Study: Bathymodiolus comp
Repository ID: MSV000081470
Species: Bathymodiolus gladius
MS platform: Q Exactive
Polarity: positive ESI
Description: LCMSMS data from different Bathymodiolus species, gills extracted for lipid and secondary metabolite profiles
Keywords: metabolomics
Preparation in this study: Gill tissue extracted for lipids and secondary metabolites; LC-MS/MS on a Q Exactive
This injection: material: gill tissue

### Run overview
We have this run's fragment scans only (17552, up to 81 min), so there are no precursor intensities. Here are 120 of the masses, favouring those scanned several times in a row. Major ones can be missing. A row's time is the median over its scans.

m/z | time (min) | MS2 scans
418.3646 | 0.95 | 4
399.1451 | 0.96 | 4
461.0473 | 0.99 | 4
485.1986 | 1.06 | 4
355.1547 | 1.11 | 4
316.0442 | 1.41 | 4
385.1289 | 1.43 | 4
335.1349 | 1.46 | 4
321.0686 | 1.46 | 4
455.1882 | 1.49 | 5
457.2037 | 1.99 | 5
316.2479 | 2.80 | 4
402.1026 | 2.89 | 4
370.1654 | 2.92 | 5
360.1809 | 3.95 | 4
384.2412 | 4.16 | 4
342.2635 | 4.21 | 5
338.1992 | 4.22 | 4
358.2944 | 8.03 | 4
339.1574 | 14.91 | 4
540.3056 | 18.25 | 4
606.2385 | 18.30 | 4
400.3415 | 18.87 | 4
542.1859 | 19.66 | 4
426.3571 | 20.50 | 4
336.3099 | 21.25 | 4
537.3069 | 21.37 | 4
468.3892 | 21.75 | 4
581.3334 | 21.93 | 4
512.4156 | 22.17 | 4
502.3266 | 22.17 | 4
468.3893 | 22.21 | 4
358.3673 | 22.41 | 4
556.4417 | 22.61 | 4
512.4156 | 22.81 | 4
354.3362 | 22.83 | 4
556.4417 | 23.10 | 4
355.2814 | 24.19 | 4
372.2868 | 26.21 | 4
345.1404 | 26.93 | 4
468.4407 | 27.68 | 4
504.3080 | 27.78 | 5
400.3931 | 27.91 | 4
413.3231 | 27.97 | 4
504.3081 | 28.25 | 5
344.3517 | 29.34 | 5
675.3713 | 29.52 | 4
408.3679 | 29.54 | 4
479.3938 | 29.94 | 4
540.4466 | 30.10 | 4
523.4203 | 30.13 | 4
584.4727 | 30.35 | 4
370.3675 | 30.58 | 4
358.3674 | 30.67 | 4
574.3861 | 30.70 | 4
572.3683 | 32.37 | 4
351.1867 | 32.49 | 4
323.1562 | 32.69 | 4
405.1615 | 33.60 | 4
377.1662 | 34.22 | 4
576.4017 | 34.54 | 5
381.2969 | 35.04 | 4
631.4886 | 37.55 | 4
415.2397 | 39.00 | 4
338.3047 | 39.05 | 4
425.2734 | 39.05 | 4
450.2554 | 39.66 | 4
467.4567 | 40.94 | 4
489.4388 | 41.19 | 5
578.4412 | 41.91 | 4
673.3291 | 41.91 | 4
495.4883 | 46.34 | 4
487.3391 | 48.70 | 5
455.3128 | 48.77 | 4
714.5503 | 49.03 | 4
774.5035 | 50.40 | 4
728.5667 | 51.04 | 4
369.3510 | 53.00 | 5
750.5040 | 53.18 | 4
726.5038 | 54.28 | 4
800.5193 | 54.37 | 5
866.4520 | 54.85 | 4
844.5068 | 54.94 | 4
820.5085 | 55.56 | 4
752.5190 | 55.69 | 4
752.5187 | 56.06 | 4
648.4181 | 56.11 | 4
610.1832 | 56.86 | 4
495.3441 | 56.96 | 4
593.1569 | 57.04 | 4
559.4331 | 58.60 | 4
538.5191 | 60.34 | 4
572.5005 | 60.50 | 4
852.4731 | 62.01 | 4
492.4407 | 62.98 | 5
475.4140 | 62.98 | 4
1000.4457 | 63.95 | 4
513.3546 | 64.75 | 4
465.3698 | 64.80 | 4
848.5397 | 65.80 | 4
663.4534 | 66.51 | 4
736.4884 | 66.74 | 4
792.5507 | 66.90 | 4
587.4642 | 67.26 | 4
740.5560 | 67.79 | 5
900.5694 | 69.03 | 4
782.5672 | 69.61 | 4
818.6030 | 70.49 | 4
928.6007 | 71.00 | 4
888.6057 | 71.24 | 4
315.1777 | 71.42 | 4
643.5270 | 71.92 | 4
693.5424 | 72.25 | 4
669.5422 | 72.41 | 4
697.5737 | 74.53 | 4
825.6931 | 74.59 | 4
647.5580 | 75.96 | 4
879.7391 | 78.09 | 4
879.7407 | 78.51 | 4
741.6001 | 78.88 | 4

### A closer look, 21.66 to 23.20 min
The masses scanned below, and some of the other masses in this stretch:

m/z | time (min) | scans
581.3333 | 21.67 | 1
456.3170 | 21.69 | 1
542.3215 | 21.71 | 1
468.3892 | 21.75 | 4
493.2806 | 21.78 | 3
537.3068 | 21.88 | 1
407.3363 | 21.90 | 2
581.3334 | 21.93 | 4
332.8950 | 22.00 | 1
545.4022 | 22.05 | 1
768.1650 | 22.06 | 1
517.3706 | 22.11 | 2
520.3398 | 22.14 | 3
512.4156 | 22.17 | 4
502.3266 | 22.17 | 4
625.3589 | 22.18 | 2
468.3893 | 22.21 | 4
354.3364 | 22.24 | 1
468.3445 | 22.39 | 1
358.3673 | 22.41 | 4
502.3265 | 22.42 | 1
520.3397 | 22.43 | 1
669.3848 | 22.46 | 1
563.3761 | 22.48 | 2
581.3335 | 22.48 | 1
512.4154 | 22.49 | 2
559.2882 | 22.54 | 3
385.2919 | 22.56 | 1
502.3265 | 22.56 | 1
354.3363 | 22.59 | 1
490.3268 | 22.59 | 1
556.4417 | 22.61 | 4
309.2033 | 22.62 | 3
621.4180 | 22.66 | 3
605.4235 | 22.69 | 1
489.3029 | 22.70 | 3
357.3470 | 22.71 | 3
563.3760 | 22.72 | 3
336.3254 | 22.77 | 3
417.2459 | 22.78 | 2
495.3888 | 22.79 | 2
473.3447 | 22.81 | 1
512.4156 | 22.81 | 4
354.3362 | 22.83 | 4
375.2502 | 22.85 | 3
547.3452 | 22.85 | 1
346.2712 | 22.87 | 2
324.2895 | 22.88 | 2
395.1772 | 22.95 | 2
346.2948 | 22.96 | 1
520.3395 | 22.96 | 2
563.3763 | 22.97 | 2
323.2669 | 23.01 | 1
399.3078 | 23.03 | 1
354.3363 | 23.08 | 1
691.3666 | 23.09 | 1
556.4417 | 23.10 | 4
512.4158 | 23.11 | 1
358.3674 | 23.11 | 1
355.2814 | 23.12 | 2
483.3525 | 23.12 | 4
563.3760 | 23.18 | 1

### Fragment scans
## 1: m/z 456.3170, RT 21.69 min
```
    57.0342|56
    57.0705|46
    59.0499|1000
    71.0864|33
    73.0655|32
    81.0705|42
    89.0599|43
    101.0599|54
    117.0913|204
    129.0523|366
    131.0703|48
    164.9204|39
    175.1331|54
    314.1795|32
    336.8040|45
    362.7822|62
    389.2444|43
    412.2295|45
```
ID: Tentative composition C21H46NO9+. This ion alone may not settle the call.

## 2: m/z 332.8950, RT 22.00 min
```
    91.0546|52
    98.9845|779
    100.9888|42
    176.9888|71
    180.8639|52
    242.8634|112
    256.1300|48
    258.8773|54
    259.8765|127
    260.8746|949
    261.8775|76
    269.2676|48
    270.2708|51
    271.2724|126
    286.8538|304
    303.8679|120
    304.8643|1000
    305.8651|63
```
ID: Reads as inorganic or metal-containing ion.

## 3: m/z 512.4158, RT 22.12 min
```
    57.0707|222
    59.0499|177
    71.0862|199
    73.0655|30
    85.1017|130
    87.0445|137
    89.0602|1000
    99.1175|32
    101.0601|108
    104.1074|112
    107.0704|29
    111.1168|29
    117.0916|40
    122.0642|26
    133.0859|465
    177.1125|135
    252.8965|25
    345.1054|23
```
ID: Likely Dodecylheptaglycol, CCCCCCCCCCCCOCCOCCOCCOCCOCCOCCOCCO or a close isomer (C26H54O8, [M+NH4]+). Class: Organooxygen compounds.

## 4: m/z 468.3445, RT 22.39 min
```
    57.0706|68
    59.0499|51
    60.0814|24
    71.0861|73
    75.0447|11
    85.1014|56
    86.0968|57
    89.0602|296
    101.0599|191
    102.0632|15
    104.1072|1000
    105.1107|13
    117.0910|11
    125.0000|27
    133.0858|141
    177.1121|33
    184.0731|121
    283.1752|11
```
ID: Probably LPC O-15:0, C23H50NO6P, as [M+H]+.

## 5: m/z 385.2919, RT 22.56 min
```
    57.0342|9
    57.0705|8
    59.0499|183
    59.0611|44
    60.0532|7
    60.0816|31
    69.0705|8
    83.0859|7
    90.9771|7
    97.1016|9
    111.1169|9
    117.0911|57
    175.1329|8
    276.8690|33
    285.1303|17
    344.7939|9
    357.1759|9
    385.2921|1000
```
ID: Tentatively 3,6,9,12-Tetraoxatetracosan-1-ol, CCCCCCCCCCCCOCCOCCOCCOCCO or a related isomer (C20H42O5, [M+Na]+). Class: Organooxygen compounds. This ion alone may not settle the call.

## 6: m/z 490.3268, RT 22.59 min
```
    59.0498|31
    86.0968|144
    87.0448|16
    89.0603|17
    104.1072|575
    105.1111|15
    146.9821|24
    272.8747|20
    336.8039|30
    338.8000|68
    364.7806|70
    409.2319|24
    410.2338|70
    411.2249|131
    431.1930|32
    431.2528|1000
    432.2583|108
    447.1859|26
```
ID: Ion formula C23H50NNaO6P+; adduct and structure open.

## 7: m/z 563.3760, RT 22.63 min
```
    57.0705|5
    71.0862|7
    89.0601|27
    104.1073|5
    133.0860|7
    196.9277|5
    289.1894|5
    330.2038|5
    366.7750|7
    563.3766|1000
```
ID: [M+Na]+ of C27H56O10; best candidate, uncertain: PPG (9), CC(O)COC(C)COC(C)COC(C)COC(C)COC(C)COC(C)COC(C)COC(C)CO. Class: Organooxygen compounds. This ion alone may not settle the call.

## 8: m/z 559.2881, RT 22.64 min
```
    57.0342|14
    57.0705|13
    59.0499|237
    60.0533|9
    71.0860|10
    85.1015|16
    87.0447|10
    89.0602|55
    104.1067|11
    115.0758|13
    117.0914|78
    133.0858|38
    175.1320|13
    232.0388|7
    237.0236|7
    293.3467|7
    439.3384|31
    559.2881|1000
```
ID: Low-mass fragments fit 133.0858 C6H13O3+, 117.0914 C6H13O2+, 115.0758 C6H11O2+, 89.0602 C4H9O2+, 85.1015 C6H13+. Commonly read as 133.0858 (polyethylene glycol unit), 89.0602 (polyethylene glycol unit), though other structures fit. No formula scored well. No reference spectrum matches.

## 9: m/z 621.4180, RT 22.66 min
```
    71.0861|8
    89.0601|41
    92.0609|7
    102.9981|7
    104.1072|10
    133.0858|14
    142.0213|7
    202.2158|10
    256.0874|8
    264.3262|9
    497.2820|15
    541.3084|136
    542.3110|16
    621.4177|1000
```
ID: Ion formula C30H62NaO11+; adduct and structure open. This ion alone may not settle the call.

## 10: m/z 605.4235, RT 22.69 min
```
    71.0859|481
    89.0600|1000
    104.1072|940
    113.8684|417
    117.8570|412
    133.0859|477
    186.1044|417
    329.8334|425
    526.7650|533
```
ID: Tentatively Polidocanol, CCCCCCCCCCCCOCCOCCOCCOCCOCCOCCOCCOCCOCCO or a related isomer (C30H62O10, [M+Na]+).

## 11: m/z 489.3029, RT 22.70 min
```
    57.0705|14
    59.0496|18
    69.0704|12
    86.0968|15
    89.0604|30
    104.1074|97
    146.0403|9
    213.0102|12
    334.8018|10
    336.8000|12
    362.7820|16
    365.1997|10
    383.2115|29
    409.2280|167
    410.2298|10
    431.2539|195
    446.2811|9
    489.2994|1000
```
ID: Low-mass fragments fit 104.1074 C5H14NO+, 89.0604 C4H9O2+, 86.0968 C5H12N+, 59.0496 C3H7O+, 57.0705 C4H9+. Commonly read as 104.1074 (choline), 89.0604 (polyethylene glycol unit), though other structures fit. No formula scored well. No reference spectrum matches.

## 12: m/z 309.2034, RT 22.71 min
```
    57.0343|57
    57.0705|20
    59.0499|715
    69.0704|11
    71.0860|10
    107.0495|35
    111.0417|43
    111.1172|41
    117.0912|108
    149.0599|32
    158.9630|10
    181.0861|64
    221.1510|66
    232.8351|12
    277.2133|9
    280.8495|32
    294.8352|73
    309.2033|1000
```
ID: [M+Na]+ of C16H30O4; best candidate, uncertain: 2,2,4-Trimethyl-1,3-pentadienol diisobutyrate, CC(C)C(=O)OCC(C)(C)C(OC(=O)C(C)C)C(C)C.
Structure candidates for C16H30O4 [M+Na]+, most likely first: 2,2,4-Trimethyl-1,3-pentadienol diisobutyrate, CC(C)C(=O)OCC(C)(C)C(OC(=O)C(C)C)C(C)C 0.52; none of these 0.48

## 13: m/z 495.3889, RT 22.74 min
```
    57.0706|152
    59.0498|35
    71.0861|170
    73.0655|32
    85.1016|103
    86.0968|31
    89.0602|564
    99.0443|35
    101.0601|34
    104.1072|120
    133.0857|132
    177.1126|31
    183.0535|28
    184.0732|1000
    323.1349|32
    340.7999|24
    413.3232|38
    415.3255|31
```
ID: Low-mass fragments fit 104.1072 C5H14NO+, 89.0602 C4H9O2+, 85.1016 C6H13+, 71.0861 C5H11+, 57.0706 C4H9+. Commonly read as 89.0602 (polyethylene glycol unit), though other structures fit. No formula scored well. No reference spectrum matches.

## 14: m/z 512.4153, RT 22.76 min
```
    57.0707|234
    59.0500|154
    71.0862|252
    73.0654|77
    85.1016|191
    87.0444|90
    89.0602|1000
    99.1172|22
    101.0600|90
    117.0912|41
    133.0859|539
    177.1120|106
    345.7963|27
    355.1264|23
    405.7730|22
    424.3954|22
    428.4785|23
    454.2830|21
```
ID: Tentatively Dodecylheptaglycol, CCCCCCCCCCCCOCCOCCOCCOCCOCCOCCOCCO or a related isomer (C26H54O8, [M+NH4]+). Class: Organooxygen compounds.

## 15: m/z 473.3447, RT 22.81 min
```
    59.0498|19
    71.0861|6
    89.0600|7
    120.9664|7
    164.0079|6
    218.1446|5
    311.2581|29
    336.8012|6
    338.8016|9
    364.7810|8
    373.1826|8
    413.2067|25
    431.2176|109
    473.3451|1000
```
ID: Tentative composition C24H50NaO7+. This ion alone may not settle the call.

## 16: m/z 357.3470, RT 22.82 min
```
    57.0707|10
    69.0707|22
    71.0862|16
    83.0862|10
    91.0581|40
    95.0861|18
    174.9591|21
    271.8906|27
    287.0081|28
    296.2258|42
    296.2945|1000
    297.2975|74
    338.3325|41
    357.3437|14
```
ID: Tentative composition C21H45N2O2+.

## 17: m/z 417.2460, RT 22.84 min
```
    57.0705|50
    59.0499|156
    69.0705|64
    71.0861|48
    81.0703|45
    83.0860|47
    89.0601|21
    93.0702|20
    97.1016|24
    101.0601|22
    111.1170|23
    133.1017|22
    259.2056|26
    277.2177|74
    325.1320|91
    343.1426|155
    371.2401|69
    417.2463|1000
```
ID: Low-mass fragments fit 83.0860 C6H11+, 81.0703 C6H9+, 71.0861 C5H11+, 69.0705 C5H9+, 57.0705 C4H9+. No formula scored well. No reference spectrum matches.

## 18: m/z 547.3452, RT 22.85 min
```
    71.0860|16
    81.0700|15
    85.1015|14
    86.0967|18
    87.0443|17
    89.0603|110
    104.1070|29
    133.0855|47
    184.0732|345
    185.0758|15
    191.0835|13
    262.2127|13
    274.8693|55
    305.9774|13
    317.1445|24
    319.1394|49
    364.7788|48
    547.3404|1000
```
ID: Low-mass fragments fit 104.1070 C5H14NO+, 89.0603 C4H9O2+, 87.0443 C4H7O2+, 86.0967 C5H12N+. Commonly read as 89.0603 (polyethylene glycol unit), though other structures fit. No formula scored well. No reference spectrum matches.

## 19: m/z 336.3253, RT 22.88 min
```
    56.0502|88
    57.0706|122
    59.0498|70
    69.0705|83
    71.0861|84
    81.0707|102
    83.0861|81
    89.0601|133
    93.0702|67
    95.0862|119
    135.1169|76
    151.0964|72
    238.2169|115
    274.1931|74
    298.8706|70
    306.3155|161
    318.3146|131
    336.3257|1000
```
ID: Losses from the precursor: CH2O to 306.3155. A weak lead: SPB 22:2;O2, C22H43NO2, [M+H-H2O]+.

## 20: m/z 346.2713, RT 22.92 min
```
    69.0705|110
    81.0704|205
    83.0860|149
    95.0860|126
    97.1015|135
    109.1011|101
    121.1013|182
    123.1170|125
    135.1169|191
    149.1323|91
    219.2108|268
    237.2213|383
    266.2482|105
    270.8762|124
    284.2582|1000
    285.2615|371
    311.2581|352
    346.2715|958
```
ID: Probably NAE 18:2, C20H37NO2, as [M+Na]+. This ion alone may not settle the call.

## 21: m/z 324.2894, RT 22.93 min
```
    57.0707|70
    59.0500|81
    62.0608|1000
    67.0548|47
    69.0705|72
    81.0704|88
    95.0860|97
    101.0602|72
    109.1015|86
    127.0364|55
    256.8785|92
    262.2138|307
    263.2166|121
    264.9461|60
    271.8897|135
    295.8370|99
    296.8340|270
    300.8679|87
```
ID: Comes out with scan 20, and together they fit one molecule, C20H37NO2, as [M+Na]+ there and [M+H]+ here. [M+H]+ of NAE 18:2, C20H37NO2 (rule-based lipid annotation). The chain is known only by its carbons and double bonds.

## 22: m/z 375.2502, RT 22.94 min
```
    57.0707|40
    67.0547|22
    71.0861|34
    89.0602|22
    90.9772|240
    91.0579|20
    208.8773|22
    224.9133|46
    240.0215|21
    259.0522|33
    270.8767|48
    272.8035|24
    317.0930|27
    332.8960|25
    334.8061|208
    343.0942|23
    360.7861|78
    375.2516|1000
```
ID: Ion formula C21H36NaO4+; adduct and structure open. This ion alone may not settle the call.

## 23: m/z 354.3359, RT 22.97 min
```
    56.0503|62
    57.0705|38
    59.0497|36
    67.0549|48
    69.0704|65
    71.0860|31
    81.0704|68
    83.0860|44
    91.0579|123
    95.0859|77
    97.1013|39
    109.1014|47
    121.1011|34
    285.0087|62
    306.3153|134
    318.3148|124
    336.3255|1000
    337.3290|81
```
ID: Elutes with scan 19, and the two masses fit one molecule, C22H43NO2, as [M+H-H2O]+ there and [M+H]+ here. So this ion is probably C22H44NO2+.

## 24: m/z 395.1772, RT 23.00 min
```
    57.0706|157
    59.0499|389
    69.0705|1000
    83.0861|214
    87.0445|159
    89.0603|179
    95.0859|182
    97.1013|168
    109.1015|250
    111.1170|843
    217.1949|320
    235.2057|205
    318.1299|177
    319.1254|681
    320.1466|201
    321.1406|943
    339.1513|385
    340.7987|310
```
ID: Losses from the precursor: C2H5NO2 to 320.1466. Low-mass fragments fit 111.1170 C8H15+, 109.1015 C8H13+, 95.0859 C7H11+, 83.0861 C6H11+, 69.0705 C5H9+. Candidate ion formulas, none certain: C14H27N4O9+ 0.20. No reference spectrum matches.

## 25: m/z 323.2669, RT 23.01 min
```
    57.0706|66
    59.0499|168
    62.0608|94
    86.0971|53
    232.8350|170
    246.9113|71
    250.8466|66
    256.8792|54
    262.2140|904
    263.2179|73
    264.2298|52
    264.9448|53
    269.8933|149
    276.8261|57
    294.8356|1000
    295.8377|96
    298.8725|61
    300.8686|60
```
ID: Low-mass fragments fit 86.0971 C5H12N+. No formula scored well. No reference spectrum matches.

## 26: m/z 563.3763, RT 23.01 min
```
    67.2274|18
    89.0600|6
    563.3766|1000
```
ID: Ion formula C27H56NaO10+; adduct and structure open. This ion alone may not settle the call.

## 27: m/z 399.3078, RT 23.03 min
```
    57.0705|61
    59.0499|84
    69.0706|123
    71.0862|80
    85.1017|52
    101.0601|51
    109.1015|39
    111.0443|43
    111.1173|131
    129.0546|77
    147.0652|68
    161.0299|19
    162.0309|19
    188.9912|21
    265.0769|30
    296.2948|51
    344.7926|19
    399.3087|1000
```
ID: Low-mass fragments fit 129.0546 C6H9O3+, 111.1173 C8H15+, 71.0862 C5H11+, 69.0706 C5H9+, 57.0705 C4H9+. No formula scored well. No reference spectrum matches.

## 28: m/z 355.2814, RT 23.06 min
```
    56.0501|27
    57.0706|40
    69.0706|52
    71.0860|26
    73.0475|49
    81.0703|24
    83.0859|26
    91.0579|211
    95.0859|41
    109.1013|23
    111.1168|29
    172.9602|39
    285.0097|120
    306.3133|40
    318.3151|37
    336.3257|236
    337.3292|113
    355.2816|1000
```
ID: Low-mass fragments fit 111.1168 C8H15+, 95.0859 C7H11+, 71.0860 C5H11+, 69.0706 C5H9+, 56.0501 C3H6N+. No formula scored well. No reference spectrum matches.

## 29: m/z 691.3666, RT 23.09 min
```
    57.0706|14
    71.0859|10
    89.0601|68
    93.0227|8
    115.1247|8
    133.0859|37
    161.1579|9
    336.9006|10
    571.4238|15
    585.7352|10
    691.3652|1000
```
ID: Tentative composition C35H56NaO12+.

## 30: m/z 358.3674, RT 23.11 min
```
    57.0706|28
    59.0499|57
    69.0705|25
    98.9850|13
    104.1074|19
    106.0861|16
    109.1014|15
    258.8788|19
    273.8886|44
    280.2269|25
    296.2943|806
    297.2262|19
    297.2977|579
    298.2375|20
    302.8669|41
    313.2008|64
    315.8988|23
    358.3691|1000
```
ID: Ion formula C22H48NO2+; adduct and structure open.

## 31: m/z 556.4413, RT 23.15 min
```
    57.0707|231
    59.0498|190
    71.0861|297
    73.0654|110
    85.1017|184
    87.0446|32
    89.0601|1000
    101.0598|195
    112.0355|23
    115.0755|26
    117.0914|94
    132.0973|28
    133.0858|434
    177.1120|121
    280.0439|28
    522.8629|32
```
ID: Likely Octaethylene glycol monododecyl ether, CCCCCCCCCCCCOCCOCCOCCOCCOCCOCCOCCOCCO or a close isomer (C28H58O9, [M+NH4]+). Class: Organooxygen compounds.

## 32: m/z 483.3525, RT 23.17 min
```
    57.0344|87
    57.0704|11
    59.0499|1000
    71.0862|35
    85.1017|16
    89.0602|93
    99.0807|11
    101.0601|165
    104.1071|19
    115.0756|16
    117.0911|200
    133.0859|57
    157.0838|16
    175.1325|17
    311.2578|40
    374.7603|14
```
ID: [M+H]+ of C24H50O9; best candidate, uncertain: PPG (8), CC(O)COC(C)COC(C)COC(C)COC(C)COC(C)COC(C)COC(C)CO. Class: Organooxygen compounds.
Structure candidates for C24H50O9 [M+H]+, most likely first: PPG (8), CC(O)COC(C)COC(C)COC(C)COC(C)COC(C)COC(C)COC(C)CO 0.57; none of these 0.43

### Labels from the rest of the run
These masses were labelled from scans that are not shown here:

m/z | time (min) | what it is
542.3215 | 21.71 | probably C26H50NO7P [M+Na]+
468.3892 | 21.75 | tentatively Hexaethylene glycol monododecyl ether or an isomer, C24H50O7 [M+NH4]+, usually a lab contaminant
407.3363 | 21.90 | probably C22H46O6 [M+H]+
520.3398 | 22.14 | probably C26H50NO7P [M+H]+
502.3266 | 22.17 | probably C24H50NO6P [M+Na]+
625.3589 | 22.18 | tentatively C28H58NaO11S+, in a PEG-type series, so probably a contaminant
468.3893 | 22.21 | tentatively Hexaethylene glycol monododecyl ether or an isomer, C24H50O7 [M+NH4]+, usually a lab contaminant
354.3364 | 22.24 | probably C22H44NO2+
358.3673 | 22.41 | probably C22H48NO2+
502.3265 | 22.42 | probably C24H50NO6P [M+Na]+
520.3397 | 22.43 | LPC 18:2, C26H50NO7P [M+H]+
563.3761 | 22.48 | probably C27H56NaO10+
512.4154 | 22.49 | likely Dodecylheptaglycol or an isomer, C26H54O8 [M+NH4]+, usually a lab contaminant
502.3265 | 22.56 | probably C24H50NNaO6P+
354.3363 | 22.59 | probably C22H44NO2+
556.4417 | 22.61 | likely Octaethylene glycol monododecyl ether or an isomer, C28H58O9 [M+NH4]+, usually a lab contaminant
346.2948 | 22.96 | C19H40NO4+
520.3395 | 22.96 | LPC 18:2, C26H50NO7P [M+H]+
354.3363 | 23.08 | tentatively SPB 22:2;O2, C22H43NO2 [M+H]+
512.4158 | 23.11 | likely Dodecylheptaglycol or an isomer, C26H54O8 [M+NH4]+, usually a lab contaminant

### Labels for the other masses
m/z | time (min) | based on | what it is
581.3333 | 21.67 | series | probably a PEG-type polymer or detergent, one of a series 44.026 Da apart in neutral mass
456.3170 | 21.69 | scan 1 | tentatively C21H46NO9+
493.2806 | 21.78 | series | probably a PEG-type polymer or detergent, one of a series 44.026 Da apart in neutral mass
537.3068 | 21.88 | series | probably a PEG-type polymer or detergent, one of a series 44.026 Da apart in neutral mass
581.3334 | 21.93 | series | probably a PEG-type polymer or detergent, one of a series 44.026 Da apart in neutral mass
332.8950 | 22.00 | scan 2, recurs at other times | probably an inorganic or metal-containing ion (perhaps background, or a peak's tail)
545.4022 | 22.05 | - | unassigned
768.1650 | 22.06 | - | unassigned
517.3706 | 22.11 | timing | probably [M+Na]+ of the molecule that gives 512.4156 (likely Dodecylheptaglycol or an isomer), usually a lab contaminant
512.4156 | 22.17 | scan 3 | likely Dodecylheptaglycol or an isomer, C26H54O8 [M+NH4]+, usually a lab contaminant
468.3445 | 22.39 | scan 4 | likely LPC O-15:0, C23H50NO6P [M+H]+
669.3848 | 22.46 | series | probably a PEG-type polymer or detergent, one of a series 44.026 Da apart in neutral mass
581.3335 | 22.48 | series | probably a PEG-type polymer or detergent, one of a series 44.026 Da apart in neutral mass
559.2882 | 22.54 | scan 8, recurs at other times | unassigned (perhaps background, or a peak's tail)
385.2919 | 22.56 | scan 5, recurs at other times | tentatively 3,6,9,12-Tetraoxatetracosan-1-ol or an isomer, C20H42O5 [M+Na]+, usually a lab contaminant (perhaps background, or a peak's tail)
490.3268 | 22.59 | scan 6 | probably C23H50NNaO6P+
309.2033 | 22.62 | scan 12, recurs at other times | tentatively 2,2,4-Trimethyl-1,3-pentadienol diisobutyrate, C16H30O4 [M+Na]+, usually a lab contaminant (perhaps background, or a peak's tail)
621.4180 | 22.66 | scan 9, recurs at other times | probably C30H62NaO11+ (perhaps background, or a peak's tail)
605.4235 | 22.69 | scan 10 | tentatively Polidocanol or an isomer, C30H62O10 [M+Na]+, usually a lab contaminant
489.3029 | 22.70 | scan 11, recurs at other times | unassigned (perhaps background, or a peak's tail)
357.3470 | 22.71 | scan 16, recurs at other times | tentatively C21H45N2O2+ (perhaps background, or a peak's tail)
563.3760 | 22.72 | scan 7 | tentatively PPG (9), C27H56O10 [M+Na]+, usually a lab contaminant
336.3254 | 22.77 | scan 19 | tentatively SPB 22:2;O2, C22H43NO2 [M+H-H2O]+
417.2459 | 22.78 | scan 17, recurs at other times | unassigned (perhaps background, or a peak's tail)
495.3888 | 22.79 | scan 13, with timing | probably [M+H]+ of the molecule that gives 512.4156 (tentatively Dodecylheptaglycol or an isomer), usually a lab contaminant
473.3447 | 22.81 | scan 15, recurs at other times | tentatively C24H50NaO7+ (perhaps background, or a peak's tail)
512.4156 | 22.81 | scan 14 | tentatively Dodecylheptaglycol or an isomer, C26H54O8 [M+NH4]+, usually a lab contaminant
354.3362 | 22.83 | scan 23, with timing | probably [M+H]+ of the molecule that gives 336.3254 (tentatively SPB 22:2;O2)
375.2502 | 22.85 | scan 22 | probably C21H36NaO4+
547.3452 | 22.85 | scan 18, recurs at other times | unassigned (perhaps background, or a peak's tail)
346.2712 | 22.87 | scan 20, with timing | probably [M+Na]+ of the molecule that gives 324.2895 (NAE 18:2)
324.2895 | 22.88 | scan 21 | NAE 18:2, C20H37NO2 [M+H]+
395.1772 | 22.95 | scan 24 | unassigned
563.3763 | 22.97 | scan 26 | probably C27H56NaO10+
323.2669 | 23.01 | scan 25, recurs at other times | unassigned (perhaps background, or a peak's tail)
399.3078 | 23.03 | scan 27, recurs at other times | unassigned (perhaps background, or a peak's tail)
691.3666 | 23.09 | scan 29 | tentatively C35H56NaO12+
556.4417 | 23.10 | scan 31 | likely Octaethylene glycol monododecyl ether or an isomer, C28H58O9 [M+NH4]+, usually a lab contaminant
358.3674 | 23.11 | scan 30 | probably C22H48NO2+
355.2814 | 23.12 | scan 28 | unassigned
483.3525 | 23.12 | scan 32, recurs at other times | tentatively PPG (8), C24H50O9 [M+H]+, usually a lab contaminant (perhaps background, or a peak's tail)
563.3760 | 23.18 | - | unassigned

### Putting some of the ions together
- At 22.17 min, 2 masses probably come from one molecule, likely Dodecylheptaglycol or an isomer (C26H54O8), usually a lab contaminant: 512.4156 [M+NH4]+ and 517.3706 [M+Na]+.
- At 22.77 min, 2 masses probably come from one molecule, tentatively SPB 22:2;O2 (C22H43NO2): 336.3254 [M+H-H2O]+ and 354.3362 [M+H]+.
- At 22.81 min, 2 masses probably come from one molecule, tentatively Dodecylheptaglycol or an isomer (C26H54O8), usually a lab contaminant: 512.4156 [M+NH4]+ and 495.3888 [M+H]+.
- At 22.88 min, 2 masses probably come from one molecule, NAE 18:2 (C20H37NO2): 324.2895 [M+H]+ and 346.2712 [M+Na]+.